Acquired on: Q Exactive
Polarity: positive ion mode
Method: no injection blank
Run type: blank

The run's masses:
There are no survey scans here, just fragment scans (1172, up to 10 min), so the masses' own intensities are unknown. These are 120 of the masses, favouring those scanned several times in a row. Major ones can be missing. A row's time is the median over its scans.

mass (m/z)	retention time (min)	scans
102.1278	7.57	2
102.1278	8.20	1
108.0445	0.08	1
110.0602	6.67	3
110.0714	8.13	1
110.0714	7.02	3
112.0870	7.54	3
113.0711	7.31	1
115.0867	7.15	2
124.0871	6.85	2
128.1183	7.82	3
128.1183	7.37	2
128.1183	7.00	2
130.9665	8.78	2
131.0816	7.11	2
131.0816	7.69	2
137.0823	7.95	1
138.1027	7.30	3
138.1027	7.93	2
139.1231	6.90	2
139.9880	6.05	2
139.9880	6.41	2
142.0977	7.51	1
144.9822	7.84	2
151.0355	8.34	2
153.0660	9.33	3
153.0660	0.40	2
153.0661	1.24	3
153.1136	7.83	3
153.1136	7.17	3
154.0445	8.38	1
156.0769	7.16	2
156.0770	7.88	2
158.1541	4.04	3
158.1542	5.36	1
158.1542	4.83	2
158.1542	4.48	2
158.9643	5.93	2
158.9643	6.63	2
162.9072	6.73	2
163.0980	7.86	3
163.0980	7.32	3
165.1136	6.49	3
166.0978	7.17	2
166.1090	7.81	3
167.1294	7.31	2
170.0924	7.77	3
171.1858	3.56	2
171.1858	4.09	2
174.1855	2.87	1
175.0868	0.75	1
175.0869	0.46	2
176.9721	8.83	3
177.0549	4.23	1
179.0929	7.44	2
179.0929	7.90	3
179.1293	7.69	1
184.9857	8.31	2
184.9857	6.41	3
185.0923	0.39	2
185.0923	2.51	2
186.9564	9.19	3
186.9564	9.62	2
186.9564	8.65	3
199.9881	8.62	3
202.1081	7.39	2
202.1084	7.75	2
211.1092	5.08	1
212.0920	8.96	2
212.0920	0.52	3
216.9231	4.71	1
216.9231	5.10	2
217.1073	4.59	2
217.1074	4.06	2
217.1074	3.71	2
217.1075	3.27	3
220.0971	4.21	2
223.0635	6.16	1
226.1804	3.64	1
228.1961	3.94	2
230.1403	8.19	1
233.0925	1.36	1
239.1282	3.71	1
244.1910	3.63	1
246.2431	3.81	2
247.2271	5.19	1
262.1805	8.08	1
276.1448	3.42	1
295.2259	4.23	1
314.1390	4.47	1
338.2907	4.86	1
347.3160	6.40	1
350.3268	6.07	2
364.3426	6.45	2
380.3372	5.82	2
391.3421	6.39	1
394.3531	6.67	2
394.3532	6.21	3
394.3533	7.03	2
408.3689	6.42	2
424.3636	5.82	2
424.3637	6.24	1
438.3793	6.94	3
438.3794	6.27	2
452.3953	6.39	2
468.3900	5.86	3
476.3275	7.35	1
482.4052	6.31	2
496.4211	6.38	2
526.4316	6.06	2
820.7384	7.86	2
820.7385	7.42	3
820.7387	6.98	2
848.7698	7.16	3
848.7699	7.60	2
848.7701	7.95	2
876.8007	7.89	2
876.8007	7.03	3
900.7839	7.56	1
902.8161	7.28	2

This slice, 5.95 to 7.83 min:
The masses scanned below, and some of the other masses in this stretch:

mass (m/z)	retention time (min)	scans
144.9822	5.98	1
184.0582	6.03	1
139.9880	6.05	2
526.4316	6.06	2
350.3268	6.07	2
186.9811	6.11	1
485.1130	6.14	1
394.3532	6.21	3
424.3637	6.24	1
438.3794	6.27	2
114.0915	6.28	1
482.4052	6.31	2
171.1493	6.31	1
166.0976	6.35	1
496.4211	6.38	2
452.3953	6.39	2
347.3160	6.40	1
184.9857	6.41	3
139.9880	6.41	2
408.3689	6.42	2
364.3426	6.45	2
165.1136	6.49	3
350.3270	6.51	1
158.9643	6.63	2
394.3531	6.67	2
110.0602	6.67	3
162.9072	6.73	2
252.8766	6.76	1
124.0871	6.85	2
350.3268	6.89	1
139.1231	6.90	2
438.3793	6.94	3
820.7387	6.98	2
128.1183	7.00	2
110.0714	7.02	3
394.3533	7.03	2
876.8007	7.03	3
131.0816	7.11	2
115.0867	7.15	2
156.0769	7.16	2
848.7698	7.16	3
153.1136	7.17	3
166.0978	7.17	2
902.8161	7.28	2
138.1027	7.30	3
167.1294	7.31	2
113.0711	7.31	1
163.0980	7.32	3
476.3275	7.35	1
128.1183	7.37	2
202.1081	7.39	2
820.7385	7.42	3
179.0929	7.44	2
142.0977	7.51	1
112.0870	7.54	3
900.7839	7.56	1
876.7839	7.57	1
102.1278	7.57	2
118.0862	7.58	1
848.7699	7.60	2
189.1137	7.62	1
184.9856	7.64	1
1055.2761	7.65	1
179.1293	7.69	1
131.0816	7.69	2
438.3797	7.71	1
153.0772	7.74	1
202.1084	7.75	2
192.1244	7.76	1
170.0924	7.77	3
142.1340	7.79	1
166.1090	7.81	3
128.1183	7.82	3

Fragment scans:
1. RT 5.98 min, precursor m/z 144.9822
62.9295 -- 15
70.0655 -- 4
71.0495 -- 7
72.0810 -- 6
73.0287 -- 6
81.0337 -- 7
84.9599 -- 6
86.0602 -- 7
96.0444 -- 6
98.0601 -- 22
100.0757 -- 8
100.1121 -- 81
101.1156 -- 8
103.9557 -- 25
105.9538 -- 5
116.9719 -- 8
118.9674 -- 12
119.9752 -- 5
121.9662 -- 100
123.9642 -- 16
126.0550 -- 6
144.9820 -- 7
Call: Likely inorganic or metal-containing ion. This scan alone may not settle the call.

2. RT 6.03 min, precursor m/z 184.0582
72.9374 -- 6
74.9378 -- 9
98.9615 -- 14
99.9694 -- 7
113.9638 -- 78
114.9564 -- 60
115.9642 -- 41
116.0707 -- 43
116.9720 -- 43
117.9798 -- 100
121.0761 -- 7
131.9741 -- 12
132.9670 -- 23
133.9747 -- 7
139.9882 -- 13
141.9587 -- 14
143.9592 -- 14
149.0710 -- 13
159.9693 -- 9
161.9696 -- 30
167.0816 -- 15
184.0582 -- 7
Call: Ion formula probably C6H11NNaO4+. This scan alone may not settle the call. Much of the strong signal is not assigned to this ion.

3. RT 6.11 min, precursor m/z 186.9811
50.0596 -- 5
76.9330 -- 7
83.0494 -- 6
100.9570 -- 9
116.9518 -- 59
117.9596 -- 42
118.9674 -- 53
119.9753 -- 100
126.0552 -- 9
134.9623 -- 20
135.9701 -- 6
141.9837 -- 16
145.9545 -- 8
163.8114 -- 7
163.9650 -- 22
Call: Likely inorganic or metal-containing ion.

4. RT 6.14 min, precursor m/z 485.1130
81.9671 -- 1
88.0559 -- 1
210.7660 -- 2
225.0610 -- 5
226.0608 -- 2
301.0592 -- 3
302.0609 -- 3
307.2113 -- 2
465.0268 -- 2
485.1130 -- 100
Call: Composition C23H21F3N2NaO3S+; not identified further. Another ion of the same compound would help confirm this.
Assigned peaks:
485.1130 C23H21F3N2NaO3S+ precursor
225.0610 C9H9F3N2Na+
88.0559 C4H7FN+

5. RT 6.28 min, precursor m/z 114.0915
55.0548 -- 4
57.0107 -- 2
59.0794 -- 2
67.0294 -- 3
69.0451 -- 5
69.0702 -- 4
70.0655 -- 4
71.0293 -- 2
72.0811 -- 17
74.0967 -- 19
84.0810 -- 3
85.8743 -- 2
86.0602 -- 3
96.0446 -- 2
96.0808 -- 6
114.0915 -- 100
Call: Likely formula C6H11NO ([M+H]+, ion C6H12NO+).
Structure candidates for C6H11NO [M+H]+, most likely first:
3-iminohexan-2-one, CCCC(=N)C(C)=O (8%)
2-Acetylpyrrolidine, CC(=O)C1CCCN1 (5%)
5-iminohexan-2-one, CC(=N)CCC(C)=O (3%)
none of these (84%)
Assigned peaks:
114.0915 C6H12NO+ precursor
96.0808 C6H10N+ loss of H2O
86.0602 C4H8NO+ loss of C2H4
84.0810 C5H10N+ loss of CH2O
72.0811 C4H10N+ loss of C2H2O
70.0655 C4H8N+ loss of C2H4O
69.0702 C5H9+ loss of CH3NO
55.0548 C4H7+ loss of C2H5NO

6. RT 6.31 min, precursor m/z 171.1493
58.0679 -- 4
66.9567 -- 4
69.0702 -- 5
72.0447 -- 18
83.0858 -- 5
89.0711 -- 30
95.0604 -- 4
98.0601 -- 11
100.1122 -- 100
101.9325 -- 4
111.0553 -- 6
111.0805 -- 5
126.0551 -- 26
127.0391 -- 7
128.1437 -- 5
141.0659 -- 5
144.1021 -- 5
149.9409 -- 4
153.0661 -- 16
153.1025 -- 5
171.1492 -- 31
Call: Likely formula C9H18N2O ([M+H]+, ion C9H19N2O+).
Assigned peaks:
171.1492 C9H19N2O+ precursor
128.1437 C8H18N+ loss of HNCO
111.0805 C7H11O+ loss of C2H8N2
100.1122 C6H14N+ loss of C3H5NO
98.0601 C5H8NO+ loss of C4H11N
89.0711 C3H9N2O+ loss of C6H10
83.0858 C6H11+ loss of C3H8N2O
72.0447 C3H6NO+ loss of C6H13N
69.0702 C5H9+ loss of C4H10N2O

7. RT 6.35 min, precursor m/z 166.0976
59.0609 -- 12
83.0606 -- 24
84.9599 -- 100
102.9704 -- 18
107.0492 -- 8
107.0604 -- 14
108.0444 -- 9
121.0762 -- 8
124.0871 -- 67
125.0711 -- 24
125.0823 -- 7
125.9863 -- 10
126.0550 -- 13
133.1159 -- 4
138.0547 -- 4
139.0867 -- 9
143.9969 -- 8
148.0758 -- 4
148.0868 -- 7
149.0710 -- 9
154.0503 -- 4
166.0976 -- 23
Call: Likely formula C8H11N3O ([M+H]+, ion C8H12N3O+).
Structure candidates for C8H11N3O [M+H]+, most likely first:
N-(2,4-diaminophenyl)acetamide, CC(=O)Nc1ccc(N)cc1N (8%)
CC(=O)Nc1cnc(C)nc1C (in silico) (5%)
N-(2,5-dimethylpyrimidin-4-yl)acetamide, CC(=O)Nc1nc(C)ncc1C (in silico) (3%)
none of these (84%)
Assigned peaks:
166.0976 C8H12N3O+ precursor
149.0710 C8H9N2O+ loss of NH3
148.0868 C8H10N3+ loss of H2O
139.0867 C7H11N2O+ loss of HCN
125.0711 C6H9N2O+ loss of C2H3N
124.0871 C6H10N3+ loss of C2H2O
121.0762 C7H9N2+ loss of CH3NO
108.0444 C6H6NO+ loss of C2H6N2
107.0604 C6H7N2+ loss of C2H5NO
107.0492 C7H7O+ loss of CH5N3
83.0606 C4H7N2+ loss of C4H5NO
59.0609 C2H7N2+ loss of C6H5NO

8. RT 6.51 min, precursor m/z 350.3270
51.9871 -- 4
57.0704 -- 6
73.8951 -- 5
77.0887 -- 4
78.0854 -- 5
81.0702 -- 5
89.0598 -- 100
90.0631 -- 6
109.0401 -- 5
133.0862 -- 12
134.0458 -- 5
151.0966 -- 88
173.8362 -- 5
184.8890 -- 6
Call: Likely formula C19H40O4 ([M+NH4]+, ion C19H44NO4+). Class: Organooxygen compounds.
Structure candidates for C19H40O4 [M+NH4]+, most likely first:
2-[2-(2-tridecoxyethoxy)ethoxy]ethanol, CCCCCCCCCCCCCOCCOCCOCCO (50%)
2-[2-(2-tridecan-2-yloxyethoxy)ethoxy]ethanol, CCCCCCCCCCCC(C)OCCOCCOCCO (9%)
none of these (41%)
Assigned peaks:
151.0966 C6H15O4+ loss of C13H29N
81.0702 C6H9+
57.0704 C4H9+

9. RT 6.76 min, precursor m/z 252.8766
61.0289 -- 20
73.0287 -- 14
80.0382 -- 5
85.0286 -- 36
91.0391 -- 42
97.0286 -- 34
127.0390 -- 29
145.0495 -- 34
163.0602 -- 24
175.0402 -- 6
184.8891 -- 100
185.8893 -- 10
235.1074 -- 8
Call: Formula: undetermined. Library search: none.

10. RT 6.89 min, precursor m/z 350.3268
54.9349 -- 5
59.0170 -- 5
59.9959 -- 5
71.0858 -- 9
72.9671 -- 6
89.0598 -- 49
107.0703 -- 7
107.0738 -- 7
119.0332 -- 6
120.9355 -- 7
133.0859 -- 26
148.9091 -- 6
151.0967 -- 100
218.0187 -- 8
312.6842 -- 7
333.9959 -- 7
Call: Likely formula C19H40O4 ([M+NH4]+, ion C19H44NO4+). Class: Organooxygen compounds.
Structure candidates for C19H40O4 [M+NH4]+, most likely first:
2-[2-(2-tridecoxyethoxy)ethoxy]ethanol, CCCCCCCCCCCCCOCCOCCOCCO (50%)
2-[2-(2-tridecan-2-yloxyethoxy)ethoxy]ethanol, CCCCCCCCCCCC(C)OCCOCCOCCO (9%)
none of these (41%)
Assigned peaks:
151.0967 C6H15O4+ loss of C13H29N
107.0703 C4H11O3+
71.0858 C5H11+

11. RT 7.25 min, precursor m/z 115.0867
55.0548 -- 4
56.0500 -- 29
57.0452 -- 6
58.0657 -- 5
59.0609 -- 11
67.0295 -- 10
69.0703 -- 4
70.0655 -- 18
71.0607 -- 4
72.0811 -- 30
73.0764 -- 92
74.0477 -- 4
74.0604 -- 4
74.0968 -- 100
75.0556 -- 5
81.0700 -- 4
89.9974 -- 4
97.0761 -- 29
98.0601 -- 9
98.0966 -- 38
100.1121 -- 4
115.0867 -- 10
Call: Likely formula C5H10N2O ([M+H]+, ion C5H11N2O+).
Assigned peaks:
115.0867 C5H11N2O+ precursor
98.0601 C5H8NO+ loss of NH3
97.0761 C5H9N2+ loss of H2O
75.0556 C2H7N2O+ loss of C3H4
73.0764 C3H9N2+ loss of C2H2O
72.0811 C4H10N+ loss of HNCO
71.0607 C3H7N2+ loss of C2H4O
70.0655 C4H8N+ loss of CH3NO
67.0295 C3H3N2+
59.0609 C2H7N2+ loss of C3H4O
58.0657 C3H8N+ loss of C2H3NO
57.0452 C2H5N2+ loss of C3H6O
56.0500 C3H6N+ loss of C2H5NO
55.0548 C4H7+ loss of CH4N2O

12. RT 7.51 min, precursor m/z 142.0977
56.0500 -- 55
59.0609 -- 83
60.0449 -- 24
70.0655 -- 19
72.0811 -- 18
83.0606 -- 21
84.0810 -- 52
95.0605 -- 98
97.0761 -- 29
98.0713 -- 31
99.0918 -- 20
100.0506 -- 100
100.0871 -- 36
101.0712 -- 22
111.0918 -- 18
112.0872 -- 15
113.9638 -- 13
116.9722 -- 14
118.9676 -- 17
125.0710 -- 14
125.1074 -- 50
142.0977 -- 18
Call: Composition C6H12N3O+; not identified further.
Assigned peaks:
142.0977 C6H12N3O+ precursor
125.0710 C6H9N2O+ loss of NH3
112.0872 C5H10N3+ loss of CH2O
101.0712 C4H9N2O+ loss of C2H3N
100.0871 C4H10N3+ loss of C2H2O
100.0506 C3H6N3O+ loss of C3H6
99.0918 C5H11N2+ loss of HNCO
98.0713 C4H8N3+ loss of C2H4O
97.0761 C5H9N2+ loss of CH3NO
95.0605 C5H7N2+ loss of CH5NO
84.0810 C5H10N+ loss of CH2N2O
83.0606 C4H7N2+ loss of C2H5NO
72.0811 C4H10N+ loss of C2H2N2O
70.0655 C4H8N+ loss of C2H4N2O
60.0449 C2H6NO+ loss of C4H6N2
59.0609 C2H7N2+ loss of C4H5NO
56.0500 C3H6N+ loss of C3H6N2O

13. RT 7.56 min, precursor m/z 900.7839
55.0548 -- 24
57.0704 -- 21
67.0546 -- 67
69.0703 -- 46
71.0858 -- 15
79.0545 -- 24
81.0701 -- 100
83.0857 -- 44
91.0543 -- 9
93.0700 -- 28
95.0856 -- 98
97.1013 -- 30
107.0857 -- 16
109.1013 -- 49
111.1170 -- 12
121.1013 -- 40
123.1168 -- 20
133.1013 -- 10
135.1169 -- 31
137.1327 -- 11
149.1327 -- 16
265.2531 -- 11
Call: Fragments with one fitting formula: 149.1327 C11H17+, 137.1327 C10H17+, 135.1169 C10H15+, 133.1013 C10H13+, 123.1168 C9H15+, 121.1013 C9H13+, 111.1170 C8H15+, 109.1013 C8H13+, 107.0857 C8H11+, 97.1013 C7H13+, 95.0856 C7H11+, 93.0700 C7H9+, 91.0543 C7H7+, 83.0857 C6H11+, 81.0701 C6H9+, 79.0545 C6H7+, 71.0858 C5H11+, 69.0703 C5H9+, 67.0546 C5H7+, 57.0704 C4H9+. Formula: undetermined. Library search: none.

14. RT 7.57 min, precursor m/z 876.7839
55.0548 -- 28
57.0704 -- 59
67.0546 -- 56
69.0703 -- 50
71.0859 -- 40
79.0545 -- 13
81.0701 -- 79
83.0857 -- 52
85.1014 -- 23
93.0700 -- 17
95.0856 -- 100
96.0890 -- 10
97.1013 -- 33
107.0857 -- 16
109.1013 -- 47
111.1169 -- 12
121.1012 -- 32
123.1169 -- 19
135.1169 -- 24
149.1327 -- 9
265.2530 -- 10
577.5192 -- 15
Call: Fragments with one fitting formula: 149.1327 C11H17+, 135.1169 C10H15+, 123.1169 C9H15+, 121.1012 C9H13+, 111.1169 C8H15+, 109.1013 C8H13+, 107.0857 C8H11+, 97.1013 C7H13+, 95.0856 C7H11+, 93.0700 C7H9+, 85.1014 C6H13+, 83.0857 C6H11+, 81.0701 C6H9+, 79.0545 C6H7+, 71.0859 C5H11+, 69.0703 C5H9+, 67.0546 C5H7+, 57.0704 C4H9+. Formula: undetermined. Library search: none.

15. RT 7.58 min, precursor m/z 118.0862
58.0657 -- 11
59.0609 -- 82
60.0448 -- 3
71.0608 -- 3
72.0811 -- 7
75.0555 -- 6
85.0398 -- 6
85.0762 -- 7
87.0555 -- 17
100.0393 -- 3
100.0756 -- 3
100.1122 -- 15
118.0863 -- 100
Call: Composition C5H12NO2+; not identified further. Much of the strong signal is not assigned to this ion.

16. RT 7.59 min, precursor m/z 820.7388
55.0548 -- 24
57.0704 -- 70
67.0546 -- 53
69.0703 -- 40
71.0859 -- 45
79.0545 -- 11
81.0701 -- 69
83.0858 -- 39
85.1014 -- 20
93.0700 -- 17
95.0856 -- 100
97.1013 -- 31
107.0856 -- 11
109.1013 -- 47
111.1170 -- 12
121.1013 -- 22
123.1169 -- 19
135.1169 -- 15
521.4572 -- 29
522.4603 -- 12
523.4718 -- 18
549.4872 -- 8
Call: Likely formula C51H94O6 ([M+NH4]+, ion C51H98NO6+).
Assigned peaks:
549.4872 C35H65O4+
523.4718 C33H63O4+
521.4572 C33H61O4+
135.1169 C10H15+
123.1169 C9H15+
121.1013 C9H13+
111.1170 C8H15+
109.1013 C8H13+
107.0856 C8H11+
97.1013 C7H13+
95.0856 C7H11+
93.0700 C7H9+
85.1014 C6H13+
83.0858 C6H11+
81.0701 C6H9+
79.0545 C6H7+
71.0859 C5H11+
69.0703 C5H9+
67.0546 C5H7+
57.0704 C4H9+
55.0548 C4H7+

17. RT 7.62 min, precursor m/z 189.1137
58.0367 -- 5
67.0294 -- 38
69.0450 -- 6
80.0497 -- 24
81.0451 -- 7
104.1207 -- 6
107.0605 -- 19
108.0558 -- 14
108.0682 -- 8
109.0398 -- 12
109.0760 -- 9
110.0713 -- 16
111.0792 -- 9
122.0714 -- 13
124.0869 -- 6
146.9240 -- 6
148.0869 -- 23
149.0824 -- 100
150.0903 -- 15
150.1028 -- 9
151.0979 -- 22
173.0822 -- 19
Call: Ion formula probably C10H13N4+. This spectrum alone may not be enough to confirm it.
Assigned peaks:
173.0822 C9H9N4+ loss of CH4
151.0979 C7H11N4+ loss of C3H2
150.1028 C8H12N3+ loss of C2HN
150.0903 C7H10N4+•
149.0824 C7H9N4+ loss of C3H4
148.0869 C8H10N3+ loss of C2H3N
124.0869 C6H10N3+ loss of C4H3N
122.0714 C6H8N3+ loss of C4H5N
110.0713 C5H8N3+ loss of C5H5N
109.0760 C6H9N2+ loss of C4H4N2
108.0558 C5H6N3+ loss of C5H7N
107.0605 C6H7N2+ loss of C4H6N2
81.0451 C4H5N2+ loss of C6H8N2
80.0497 C5H6N+ loss of C5H7N3
69.0450 C3H5N2+ loss of C7H8N2
67.0294 C3H3N2+ loss of C7H10N2

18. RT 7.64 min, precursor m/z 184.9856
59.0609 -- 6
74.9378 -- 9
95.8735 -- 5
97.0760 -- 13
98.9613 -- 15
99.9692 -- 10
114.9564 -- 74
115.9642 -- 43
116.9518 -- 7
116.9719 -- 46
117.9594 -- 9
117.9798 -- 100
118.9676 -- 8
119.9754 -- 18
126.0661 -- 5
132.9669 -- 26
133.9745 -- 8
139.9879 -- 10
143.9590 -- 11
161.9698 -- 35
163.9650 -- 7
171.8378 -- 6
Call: Likely inorganic or metal-containing ion. This scan alone may not settle the call.

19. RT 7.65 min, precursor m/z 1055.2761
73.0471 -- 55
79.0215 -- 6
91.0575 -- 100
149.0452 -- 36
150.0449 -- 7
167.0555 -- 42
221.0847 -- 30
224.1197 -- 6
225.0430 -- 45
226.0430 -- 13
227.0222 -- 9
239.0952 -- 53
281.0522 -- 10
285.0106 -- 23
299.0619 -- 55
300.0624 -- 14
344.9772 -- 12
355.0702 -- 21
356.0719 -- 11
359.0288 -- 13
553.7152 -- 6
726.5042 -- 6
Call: Likely siloxane background ion.

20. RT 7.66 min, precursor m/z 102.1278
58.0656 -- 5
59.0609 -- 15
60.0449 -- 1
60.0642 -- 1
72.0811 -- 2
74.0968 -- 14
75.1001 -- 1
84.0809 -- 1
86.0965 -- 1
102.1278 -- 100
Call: Composition C6H16N+; not identified further. Class: Organonitrogen compounds.
Assigned peaks:
102.1278 C6H16N+ precursor
86.0965 C5H12N+ loss of CH4
74.0968 C4H12N+ loss of C2H4
72.0811 C4H10N+ loss of C2H6
58.0656 C3H8N+ loss of C3H8

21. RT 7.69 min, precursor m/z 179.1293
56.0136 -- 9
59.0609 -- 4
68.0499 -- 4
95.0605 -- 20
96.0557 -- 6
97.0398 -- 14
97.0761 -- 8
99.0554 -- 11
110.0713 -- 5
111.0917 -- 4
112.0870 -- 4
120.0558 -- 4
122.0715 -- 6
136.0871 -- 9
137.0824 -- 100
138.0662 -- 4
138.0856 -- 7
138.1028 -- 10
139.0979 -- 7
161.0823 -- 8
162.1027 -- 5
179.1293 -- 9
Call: Likely formula C9H14N4 ([M+H]+, ion C9H15N4+).
Assigned peaks:
179.1293 C9H15N4+ precursor
162.1027 C9H12N3+ loss of NH3
139.0979 C6H11N4+ loss of C3H4
138.1028 C7H12N3+ loss of C2H3N
137.0824 C6H9N4+ loss of C3H6
136.0871 C7H10N3+ loss of C2H5N
122.0715 C6H8N3+ loss of C3H7N
120.0558 C6H6N3+ loss of C3H9N
111.0917 C6H11N2+ loss of C3H4N2
110.0713 C5H8N3+ loss of C4H7N
97.0761 C5H9N2+ loss of C4H6N2
96.0557 C4H6N3+ loss of C5H9N
95.0605 C5H7N2+ loss of C4H8N2

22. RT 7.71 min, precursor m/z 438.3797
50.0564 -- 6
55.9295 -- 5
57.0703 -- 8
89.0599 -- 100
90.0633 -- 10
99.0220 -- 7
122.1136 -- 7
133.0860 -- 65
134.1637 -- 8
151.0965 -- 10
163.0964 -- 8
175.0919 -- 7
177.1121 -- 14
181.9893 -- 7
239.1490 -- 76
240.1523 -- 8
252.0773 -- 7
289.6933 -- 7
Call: Likely formula C23H48O6 ([M+NH4]+, ion C23H52NO6+). Class: Organooxygen compounds.
Structure candidates for C23H48O6 [M+NH4]+, most likely first:
2-[2-[2-[2-(2-tridecoxyethoxy)ethoxy]ethoxy]ethoxy]ethanol, CCCCCCCCCCCCCOCCOCCOCCOCCOCCO (13%)
CCCCCCCCCCCC(C)OCCOCCOCCOCCOCCO (in silico) (8%)
CCCCCCCC(CCCCC)OCCOCCOCCOCCOCCO (3%)
none of these (76%)
Assigned peaks:
239.1490 C10H23O6+ loss of C13H29N
163.0964 C7H15O4+
151.0965 C6H15O4+
57.0703 C4H9+

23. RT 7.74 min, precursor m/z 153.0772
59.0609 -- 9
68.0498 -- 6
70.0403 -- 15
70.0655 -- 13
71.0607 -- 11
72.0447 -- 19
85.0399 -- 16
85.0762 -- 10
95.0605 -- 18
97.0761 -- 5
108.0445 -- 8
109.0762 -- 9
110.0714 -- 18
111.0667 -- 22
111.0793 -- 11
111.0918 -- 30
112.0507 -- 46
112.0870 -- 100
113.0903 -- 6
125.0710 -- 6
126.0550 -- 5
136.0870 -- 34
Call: Ion formula probably C6H9N4O+.
Assigned peaks:
112.0507 C4H6N3O+ loss of C2H3N
111.0667 C4H7N4+ loss of C2H2O
110.0714 C5H8N3+ loss of HNCO
97.0761 C5H9N2+ loss of CN2O
95.0605 C5H7N2+ loss of CH2N2O
85.0762 C4H9N2+ loss of C2N2O
85.0399 C3H5N2O+ loss of C3H4N2
72.0447 C3H6NO+ loss of C3H3N3
71.0607 C3H7N2+ loss of C3H2N2O
70.0655 C4H8N+ loss of C2HN3O
68.0498 C4H6N+ loss of C2H3N3O
59.0609 C2H7N2+ loss of C4H2N2O

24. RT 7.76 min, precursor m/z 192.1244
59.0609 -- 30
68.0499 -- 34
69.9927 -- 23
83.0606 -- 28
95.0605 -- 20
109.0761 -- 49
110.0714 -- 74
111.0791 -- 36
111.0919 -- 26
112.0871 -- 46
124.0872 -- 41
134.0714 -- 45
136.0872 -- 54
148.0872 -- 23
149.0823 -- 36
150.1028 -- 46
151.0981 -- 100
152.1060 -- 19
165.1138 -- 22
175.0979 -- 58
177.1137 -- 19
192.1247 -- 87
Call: Composition C9H14N5+; not identified further.
Assigned peaks:
192.1247 C9H14N5+ precursor
175.0979 C9H11N4+ loss of NH3
165.1138 C8H13N4+ loss of HCN
152.1060 C7H12N4+•
151.0981 C7H11N4+ loss of C2H3N
150.1028 C8H12N3+ loss of CH2N2
149.0823 C7H9N4+ loss of C2H5N
148.0872 C8H10N3+ loss of CH4N2
136.0872 C7H10N3+ loss of C2H4N2
134.0714 C7H8N3+ loss of C2H6N2
124.0872 C6H10N3+ loss of C3H4N2
112.0871 C5H10N3+ loss of C4H4N2
111.0919 C6H11N2+ loss of C3H3N3
110.0714 C5H8N3+ loss of C4H6N2
109.0761 C6H9N2+ loss of C3H5N3
95.0605 C5H7N2+ loss of C4H7N3
83.0606 C4H7N2+ loss of C5H7N3
68.0499 C4H6N+ loss of C5H8N4
59.0609 C2H7N2+ loss of C7H7N3

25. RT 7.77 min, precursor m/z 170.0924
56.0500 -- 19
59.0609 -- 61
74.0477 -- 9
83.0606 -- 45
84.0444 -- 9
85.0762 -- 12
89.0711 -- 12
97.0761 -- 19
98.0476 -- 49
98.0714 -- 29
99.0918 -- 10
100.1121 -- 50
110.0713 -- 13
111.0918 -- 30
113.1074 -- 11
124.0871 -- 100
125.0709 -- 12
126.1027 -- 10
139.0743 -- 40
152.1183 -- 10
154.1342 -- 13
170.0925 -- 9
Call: Likely formula C7H11N3O2 ([M+H]+, ion C7H12N3O2+).
Assigned peaks:
170.0925 C7H12N3O2+ precursor
139.0743 C6H9N3O+•
126.1027 C6H12N3+ loss of CO2
125.0709 C6H9N2O+ loss of CH3NO
124.0871 C6H10N3+ loss of CH2O2
111.0918 C6H11N2+ loss of CHNO2
110.0713 C5H8N3+ loss of C2H4O2
99.0918 C5H11N2+ loss of C2HNO2
98.0714 C4H8N3+ loss of C3H4O2
97.0761 C5H9N2+ loss of C2H3NO2
89.0711 C3H9N2O+ loss of C4H3NO
85.0762 C4H9N2+ loss of C3H3NO2
84.0444 C4H6NO+ loss of C3H6N2O
83.0606 C4H7N2+ loss of C3H5NO2
59.0609 C2H7N2+ loss of C5H5NO2
56.0500 C3H6N+ loss of C4H6N2O2

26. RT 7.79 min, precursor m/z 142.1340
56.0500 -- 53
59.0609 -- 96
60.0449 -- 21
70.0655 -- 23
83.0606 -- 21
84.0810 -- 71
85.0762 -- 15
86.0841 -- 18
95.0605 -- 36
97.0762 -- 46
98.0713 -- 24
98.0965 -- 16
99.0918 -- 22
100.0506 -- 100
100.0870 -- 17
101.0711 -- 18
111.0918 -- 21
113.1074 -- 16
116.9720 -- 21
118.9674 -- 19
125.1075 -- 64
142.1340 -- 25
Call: Composition C7H16N3+; not identified further.
Assigned peaks:
142.1340 C7H16N3+ precursor
125.1075 C7H13N2+ loss of NH3
113.1074 C6H13N2+ loss of CH3N
111.0918 C6H11N2+ loss of CH5N
100.0870 C4H10N3+ loss of C3H6
99.0918 C5H11N2+ loss of C2H5N
98.0965 C6H12N+ loss of CH4N2
98.0713 C4H8N3+ loss of C3H8
97.0762 C5H9N2+ loss of C2H7N
85.0762 C4H9N2+ loss of C3H7N
84.0810 C5H10N+ loss of C2H6N2
83.0606 C4H7N2+ loss of C3H9N
70.0655 C4H8N+ loss of C3H8N2
59.0609 C2H7N2+ loss of C5H9N
56.0500 C3H6N+ loss of C4H10N2

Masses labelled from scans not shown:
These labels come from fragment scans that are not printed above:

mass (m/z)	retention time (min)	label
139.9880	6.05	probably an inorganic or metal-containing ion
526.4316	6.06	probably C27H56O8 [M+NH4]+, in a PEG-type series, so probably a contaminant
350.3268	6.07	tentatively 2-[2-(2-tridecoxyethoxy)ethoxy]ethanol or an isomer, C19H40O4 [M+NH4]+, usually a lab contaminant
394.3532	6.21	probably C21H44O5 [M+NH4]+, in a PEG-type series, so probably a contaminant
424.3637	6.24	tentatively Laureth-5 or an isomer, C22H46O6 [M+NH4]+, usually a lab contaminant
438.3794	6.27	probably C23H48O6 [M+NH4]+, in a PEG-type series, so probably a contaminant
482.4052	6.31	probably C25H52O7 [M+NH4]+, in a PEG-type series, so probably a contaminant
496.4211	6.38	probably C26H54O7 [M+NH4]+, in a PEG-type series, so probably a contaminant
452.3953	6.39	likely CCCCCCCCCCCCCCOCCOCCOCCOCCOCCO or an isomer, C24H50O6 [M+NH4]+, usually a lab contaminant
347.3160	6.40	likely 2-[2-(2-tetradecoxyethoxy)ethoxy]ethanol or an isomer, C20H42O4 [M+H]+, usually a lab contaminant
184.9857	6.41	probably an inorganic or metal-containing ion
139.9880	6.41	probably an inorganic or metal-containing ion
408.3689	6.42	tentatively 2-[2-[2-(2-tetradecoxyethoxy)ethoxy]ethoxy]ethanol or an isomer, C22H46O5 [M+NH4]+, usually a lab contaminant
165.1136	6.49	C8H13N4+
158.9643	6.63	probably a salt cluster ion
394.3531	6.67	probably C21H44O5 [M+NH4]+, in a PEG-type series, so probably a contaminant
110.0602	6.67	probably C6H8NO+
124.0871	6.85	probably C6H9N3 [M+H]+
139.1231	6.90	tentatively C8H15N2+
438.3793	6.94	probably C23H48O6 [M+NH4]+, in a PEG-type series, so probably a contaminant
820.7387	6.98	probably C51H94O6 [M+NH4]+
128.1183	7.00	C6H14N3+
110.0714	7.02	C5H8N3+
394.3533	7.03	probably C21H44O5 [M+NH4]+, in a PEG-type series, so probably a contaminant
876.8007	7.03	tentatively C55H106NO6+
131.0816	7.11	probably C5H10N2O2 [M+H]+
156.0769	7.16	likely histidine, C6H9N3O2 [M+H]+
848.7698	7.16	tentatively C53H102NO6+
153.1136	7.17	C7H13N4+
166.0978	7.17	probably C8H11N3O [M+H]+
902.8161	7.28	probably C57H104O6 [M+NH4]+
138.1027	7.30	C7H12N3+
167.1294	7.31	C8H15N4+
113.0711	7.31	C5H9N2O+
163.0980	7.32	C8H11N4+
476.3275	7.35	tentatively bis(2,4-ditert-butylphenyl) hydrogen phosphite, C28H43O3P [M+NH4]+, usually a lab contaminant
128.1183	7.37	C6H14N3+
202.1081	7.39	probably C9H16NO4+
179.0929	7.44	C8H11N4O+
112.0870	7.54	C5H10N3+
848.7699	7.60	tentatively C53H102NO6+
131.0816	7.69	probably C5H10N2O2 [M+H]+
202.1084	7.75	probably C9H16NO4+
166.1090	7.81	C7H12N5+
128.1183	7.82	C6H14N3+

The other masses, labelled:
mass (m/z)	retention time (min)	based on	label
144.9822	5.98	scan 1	probably an inorganic or metal-containing ion
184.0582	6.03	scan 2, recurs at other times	tentatively C6H11NNaO4+ (the spectrum may be mixed) (perhaps background, or a peak's tail)
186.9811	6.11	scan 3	probably an inorganic or metal-containing ion
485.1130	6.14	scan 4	probably C23H21F3N2NaO3S+
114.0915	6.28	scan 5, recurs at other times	probably C6H11NO [M+H]+ (perhaps background, or a peak's tail)
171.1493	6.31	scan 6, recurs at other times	probably C9H18N2O [M+H]+ (perhaps background, or a peak's tail)
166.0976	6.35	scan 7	probably C8H11N3O [M+H]+
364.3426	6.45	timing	probably [M+NH4]+ of the molecule that gives 347.3160 (likely 2-[2-(2-tetradecoxyethoxy)ethoxy]ethanol or an isomer), usually a lab contaminant
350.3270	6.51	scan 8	probably C19H40O4 [M+NH4]+, in a PEG-type series, so probably a contaminant
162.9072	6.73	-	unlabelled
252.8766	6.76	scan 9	unlabelled
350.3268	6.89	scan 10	probably C19H40O4 [M+NH4]+, in a PEG-type series, so probably a contaminant
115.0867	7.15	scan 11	probably C5H10N2O [M+H]+
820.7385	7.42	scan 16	probably C51H94O6 [M+NH4]+
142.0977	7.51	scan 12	C6H12N3O+
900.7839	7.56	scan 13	unlabelled
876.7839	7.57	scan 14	unlabelled
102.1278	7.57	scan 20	C6H16N+
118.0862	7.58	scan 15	probably C5H12NO2+ (the spectrum may be mixed)
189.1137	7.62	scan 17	tentatively C10H13N4+
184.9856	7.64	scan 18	probably an inorganic or metal-containing ion
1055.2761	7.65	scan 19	probably a siloxane background ion
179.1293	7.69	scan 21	probably C9H14N4 [M+H]+
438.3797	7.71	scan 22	probably C23H48O6 [M+NH4]+
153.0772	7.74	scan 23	tentatively C6H9N4O+
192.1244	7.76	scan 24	C9H14N5+
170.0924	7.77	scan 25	probably C7H11N3O2 [M+H]+
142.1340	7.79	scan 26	C7H16N3+

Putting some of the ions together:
- At 6.40 min, 2 masses probably come from one molecule, likely 2-[2-(2-tetradecoxyethoxy)ethoxy]ethanol or an isomer (C20H42O4), usually a lab contaminant: 347.3160 [M+H]+ and 364.3426 [M+NH4]+.